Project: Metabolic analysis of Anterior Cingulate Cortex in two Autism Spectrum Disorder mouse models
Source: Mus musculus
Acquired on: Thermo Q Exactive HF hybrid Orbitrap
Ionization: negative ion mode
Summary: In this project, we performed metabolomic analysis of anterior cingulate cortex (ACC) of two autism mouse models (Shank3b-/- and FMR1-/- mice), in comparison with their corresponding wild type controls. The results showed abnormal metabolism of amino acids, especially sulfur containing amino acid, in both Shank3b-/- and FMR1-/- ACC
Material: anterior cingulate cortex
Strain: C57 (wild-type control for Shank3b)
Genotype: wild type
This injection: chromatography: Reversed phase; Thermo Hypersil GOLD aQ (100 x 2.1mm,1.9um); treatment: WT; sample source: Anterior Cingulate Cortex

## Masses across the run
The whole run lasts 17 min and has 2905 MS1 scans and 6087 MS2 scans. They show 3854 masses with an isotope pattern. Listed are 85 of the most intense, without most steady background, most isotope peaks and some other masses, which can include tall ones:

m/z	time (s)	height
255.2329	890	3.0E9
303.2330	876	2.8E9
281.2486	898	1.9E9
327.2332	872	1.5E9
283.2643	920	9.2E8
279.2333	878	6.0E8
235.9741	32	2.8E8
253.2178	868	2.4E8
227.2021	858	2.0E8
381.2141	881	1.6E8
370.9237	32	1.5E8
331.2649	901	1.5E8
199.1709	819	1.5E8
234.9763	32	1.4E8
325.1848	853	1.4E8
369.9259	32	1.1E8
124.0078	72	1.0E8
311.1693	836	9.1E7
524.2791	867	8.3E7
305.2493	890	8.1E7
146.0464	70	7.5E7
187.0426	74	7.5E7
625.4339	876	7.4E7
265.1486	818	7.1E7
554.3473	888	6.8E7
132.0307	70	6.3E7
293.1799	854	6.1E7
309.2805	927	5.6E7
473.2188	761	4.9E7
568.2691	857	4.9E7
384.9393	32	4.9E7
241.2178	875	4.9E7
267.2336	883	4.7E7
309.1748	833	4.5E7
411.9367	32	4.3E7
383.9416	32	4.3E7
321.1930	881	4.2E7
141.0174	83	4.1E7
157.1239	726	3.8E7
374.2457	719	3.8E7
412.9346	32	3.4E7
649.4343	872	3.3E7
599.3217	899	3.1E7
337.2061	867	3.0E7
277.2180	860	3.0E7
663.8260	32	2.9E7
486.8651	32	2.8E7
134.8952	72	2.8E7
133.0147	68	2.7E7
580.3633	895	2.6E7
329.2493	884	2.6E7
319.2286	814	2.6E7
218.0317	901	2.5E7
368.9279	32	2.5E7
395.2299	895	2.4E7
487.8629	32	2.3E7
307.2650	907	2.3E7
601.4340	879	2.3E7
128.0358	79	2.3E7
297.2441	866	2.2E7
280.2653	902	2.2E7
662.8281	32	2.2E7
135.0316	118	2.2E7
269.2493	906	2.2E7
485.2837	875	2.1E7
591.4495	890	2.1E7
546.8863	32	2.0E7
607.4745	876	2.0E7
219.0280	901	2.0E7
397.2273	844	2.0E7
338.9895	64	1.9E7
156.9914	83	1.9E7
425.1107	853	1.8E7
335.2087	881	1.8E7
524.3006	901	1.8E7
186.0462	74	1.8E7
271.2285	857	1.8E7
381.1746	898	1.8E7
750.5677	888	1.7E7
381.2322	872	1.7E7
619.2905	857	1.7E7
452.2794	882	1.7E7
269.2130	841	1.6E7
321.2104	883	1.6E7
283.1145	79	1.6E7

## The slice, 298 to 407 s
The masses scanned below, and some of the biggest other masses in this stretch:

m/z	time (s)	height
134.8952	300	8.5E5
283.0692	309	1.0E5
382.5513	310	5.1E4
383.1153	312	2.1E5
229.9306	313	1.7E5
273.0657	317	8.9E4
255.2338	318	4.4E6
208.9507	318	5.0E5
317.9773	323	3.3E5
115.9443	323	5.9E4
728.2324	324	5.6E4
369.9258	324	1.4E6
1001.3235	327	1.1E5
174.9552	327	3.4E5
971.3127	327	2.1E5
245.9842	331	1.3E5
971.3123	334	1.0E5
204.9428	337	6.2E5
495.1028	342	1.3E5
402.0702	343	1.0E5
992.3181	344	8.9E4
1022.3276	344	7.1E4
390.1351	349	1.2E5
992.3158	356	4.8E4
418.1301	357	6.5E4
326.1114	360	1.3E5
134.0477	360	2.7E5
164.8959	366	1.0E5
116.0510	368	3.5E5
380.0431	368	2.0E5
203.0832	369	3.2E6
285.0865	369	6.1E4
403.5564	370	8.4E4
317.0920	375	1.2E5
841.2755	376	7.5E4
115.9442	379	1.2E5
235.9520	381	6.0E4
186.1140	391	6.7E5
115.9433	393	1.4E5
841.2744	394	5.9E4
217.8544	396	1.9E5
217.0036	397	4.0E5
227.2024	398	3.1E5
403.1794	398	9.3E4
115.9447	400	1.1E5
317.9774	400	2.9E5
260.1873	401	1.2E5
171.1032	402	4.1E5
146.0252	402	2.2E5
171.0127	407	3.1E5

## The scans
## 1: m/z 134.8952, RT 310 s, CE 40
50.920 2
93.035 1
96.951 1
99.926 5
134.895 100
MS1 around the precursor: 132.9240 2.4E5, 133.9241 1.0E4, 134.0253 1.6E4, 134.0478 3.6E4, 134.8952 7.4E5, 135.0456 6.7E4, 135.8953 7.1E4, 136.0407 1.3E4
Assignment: Likely inorganic or metal-containing ion. Confidence 0.65.

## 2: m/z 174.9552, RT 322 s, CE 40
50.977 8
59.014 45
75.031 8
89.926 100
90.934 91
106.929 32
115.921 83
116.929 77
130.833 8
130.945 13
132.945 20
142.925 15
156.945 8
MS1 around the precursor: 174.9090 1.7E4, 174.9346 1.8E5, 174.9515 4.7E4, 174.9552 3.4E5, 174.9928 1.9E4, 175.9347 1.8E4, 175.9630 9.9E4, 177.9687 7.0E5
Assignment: Likely inorganic or metal-containing ion. Confidence 0.80.

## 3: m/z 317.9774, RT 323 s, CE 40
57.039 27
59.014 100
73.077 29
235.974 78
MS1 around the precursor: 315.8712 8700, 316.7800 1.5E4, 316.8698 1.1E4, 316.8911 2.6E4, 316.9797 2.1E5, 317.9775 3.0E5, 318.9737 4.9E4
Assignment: Reads as salt cluster ion (C6H11NO8PNaK-). Confidence 0.85.

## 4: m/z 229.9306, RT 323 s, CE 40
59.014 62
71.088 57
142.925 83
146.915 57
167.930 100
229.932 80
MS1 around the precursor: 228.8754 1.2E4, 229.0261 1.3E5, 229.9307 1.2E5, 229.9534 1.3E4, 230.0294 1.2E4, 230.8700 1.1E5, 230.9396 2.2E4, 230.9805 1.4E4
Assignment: Likely inorganic or metal-containing ion. Confidence 0.65.

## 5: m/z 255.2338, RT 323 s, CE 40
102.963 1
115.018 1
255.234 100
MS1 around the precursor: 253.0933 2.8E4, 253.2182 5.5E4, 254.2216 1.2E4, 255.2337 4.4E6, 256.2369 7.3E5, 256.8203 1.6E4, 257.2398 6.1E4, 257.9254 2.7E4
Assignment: Ion formula C16H31O2-; adduct and structure open. A better scan would help confirm this.

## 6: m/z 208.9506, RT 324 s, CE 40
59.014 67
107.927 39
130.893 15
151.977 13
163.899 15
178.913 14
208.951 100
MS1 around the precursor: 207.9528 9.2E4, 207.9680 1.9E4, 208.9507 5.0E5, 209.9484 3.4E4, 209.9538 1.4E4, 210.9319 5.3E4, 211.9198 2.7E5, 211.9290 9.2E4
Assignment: Likely inorganic or metal-containing ion. A better scan would help confirm this. Confidence 0.78.

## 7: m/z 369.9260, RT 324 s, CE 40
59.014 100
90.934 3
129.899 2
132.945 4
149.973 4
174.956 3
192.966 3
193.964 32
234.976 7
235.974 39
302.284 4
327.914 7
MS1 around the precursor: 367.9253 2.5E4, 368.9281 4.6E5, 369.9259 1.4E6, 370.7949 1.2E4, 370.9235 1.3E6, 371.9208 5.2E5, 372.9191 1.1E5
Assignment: Likely inorganic or metal-containing ion. Confidence 0.80.

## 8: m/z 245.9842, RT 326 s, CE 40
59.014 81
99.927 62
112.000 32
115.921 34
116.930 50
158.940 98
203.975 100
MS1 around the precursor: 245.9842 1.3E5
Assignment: Likely inorganic or metal-containing ion. Confidence 0.80.

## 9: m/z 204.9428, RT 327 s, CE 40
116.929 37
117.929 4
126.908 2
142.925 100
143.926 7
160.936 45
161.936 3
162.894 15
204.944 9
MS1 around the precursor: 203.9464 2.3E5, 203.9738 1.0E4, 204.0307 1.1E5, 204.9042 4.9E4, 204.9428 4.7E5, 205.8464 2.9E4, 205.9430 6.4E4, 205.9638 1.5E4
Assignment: Likely inorganic or metal-containing ion. Confidence 0.80.

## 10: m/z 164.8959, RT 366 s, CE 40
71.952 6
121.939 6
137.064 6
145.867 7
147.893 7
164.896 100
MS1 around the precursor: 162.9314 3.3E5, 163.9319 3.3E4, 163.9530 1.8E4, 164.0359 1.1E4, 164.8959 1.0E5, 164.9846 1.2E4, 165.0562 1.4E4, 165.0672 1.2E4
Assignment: Likely inorganic or metal-containing ion. Confidence 0.65.

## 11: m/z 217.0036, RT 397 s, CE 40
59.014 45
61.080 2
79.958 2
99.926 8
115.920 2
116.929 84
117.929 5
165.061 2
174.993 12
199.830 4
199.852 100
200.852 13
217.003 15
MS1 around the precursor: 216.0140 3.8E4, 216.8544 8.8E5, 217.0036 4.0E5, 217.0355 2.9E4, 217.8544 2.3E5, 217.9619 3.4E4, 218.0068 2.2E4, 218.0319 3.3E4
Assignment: Unknown. The spectrum may be mixed.

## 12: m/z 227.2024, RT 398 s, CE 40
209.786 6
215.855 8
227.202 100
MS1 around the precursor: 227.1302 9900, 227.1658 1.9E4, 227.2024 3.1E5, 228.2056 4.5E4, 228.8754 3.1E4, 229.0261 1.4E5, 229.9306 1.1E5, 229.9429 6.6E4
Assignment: Tentative composition C14H27O2-. A better scan would help confirm this.

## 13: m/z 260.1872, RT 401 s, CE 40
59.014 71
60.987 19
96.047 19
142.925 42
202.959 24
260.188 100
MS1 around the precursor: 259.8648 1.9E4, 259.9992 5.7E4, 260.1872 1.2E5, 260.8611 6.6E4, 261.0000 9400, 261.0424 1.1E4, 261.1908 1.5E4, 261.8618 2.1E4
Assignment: Tentative composition C13H26NO4-. A better scan would help confirm this. The spectrum may be mixed.

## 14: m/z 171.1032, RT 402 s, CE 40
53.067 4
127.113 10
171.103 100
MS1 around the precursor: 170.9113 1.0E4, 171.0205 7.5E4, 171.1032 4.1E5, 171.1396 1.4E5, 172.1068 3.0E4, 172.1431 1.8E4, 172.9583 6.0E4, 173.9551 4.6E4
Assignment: Ion formula C9H15O3-; adduct and structure open. A better scan would help confirm this. Confidence 0.98.
Annotated peaks: 171.103 = precursor | 127.113 = C8H15O- (CO2 lost)

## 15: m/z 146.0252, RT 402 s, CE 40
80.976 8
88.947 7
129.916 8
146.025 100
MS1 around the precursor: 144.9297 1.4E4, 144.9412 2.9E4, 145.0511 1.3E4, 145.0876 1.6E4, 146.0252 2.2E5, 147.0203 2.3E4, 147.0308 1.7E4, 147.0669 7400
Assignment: Tentative composition C8H4NO2-.

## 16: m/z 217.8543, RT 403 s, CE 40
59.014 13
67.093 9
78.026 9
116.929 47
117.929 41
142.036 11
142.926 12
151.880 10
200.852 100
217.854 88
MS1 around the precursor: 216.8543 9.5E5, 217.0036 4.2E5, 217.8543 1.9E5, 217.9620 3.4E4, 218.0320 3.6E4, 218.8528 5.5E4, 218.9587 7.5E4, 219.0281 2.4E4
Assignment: Likely inorganic or metal-containing ion. Confidence 0.80.

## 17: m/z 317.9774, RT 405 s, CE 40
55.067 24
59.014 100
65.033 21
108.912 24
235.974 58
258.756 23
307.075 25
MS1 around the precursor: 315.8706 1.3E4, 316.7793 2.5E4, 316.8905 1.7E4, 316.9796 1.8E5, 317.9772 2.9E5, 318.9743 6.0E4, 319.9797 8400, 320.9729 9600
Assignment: Reads as salt cluster ion (C6H11NO8PNaK-). A better scan would help confirm this. Confidence 0.93.

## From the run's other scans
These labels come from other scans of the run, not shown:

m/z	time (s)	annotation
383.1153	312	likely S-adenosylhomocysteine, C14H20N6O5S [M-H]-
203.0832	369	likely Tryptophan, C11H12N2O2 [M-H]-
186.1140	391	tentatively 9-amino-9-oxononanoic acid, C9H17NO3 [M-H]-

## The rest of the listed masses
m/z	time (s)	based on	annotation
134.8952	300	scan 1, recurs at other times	probably an inorganic or metal-containing ion (perhaps background, or a peak's tail)
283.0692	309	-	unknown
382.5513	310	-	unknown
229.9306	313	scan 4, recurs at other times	probably an inorganic or metal-containing ion (perhaps background, or a peak's tail)
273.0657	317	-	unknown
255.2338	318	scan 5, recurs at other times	probably C16H31O2- (perhaps background, or a peak's tail)
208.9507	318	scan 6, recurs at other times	probably an inorganic or metal-containing ion (perhaps background, or a peak's tail)
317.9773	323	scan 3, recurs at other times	probably a salt cluster ion (perhaps background, or a peak's tail)
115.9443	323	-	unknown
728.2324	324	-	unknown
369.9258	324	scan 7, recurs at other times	probably an inorganic or metal-containing ion (perhaps background, or a peak's tail)
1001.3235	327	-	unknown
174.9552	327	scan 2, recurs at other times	probably an inorganic or metal-containing ion (perhaps background, or a peak's tail)
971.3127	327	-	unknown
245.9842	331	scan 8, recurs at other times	probably an inorganic or metal-containing ion (perhaps background, or a peak's tail)
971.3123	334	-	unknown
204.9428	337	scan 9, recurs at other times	probably an inorganic or metal-containing ion (perhaps background, or a peak's tail)
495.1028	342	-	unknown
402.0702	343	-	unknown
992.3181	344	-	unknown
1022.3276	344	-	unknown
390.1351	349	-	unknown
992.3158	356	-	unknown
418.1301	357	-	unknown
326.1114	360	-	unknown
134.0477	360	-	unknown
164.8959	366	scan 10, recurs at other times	probably an inorganic or metal-containing ion (perhaps background, or a peak's tail)
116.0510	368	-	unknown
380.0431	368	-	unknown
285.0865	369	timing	probably [M-H+CH3COONa]- of the molecule that gives 203.0832 (likely Tryptophan)
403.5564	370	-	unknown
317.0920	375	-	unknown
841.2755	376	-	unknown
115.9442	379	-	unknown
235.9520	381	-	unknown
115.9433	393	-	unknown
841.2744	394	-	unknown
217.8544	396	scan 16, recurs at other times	probably an inorganic or metal-containing ion (perhaps background, or a peak's tail)
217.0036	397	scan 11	unknown
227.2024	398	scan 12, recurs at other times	tentatively C14H27O2- (perhaps background, or a peak's tail)
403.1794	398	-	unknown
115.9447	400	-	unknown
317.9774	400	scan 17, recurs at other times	probably a salt cluster ion (perhaps background, or a peak's tail)
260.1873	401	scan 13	tentatively C13H26NO4- (the spectrum may be mixed)
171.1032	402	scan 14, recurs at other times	probably C9H15O3- (perhaps background, or a peak's tail)
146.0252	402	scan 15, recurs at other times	tentatively C8H4NO2- (perhaps background, or a peak's tail)
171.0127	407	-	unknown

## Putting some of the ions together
- At 369 s, 2 masses probably come from one molecule, likely Tryptophan (C11H12N2O2): 203.0832 [M-H]- and 285.0865 [M-H+CH3COONa]-.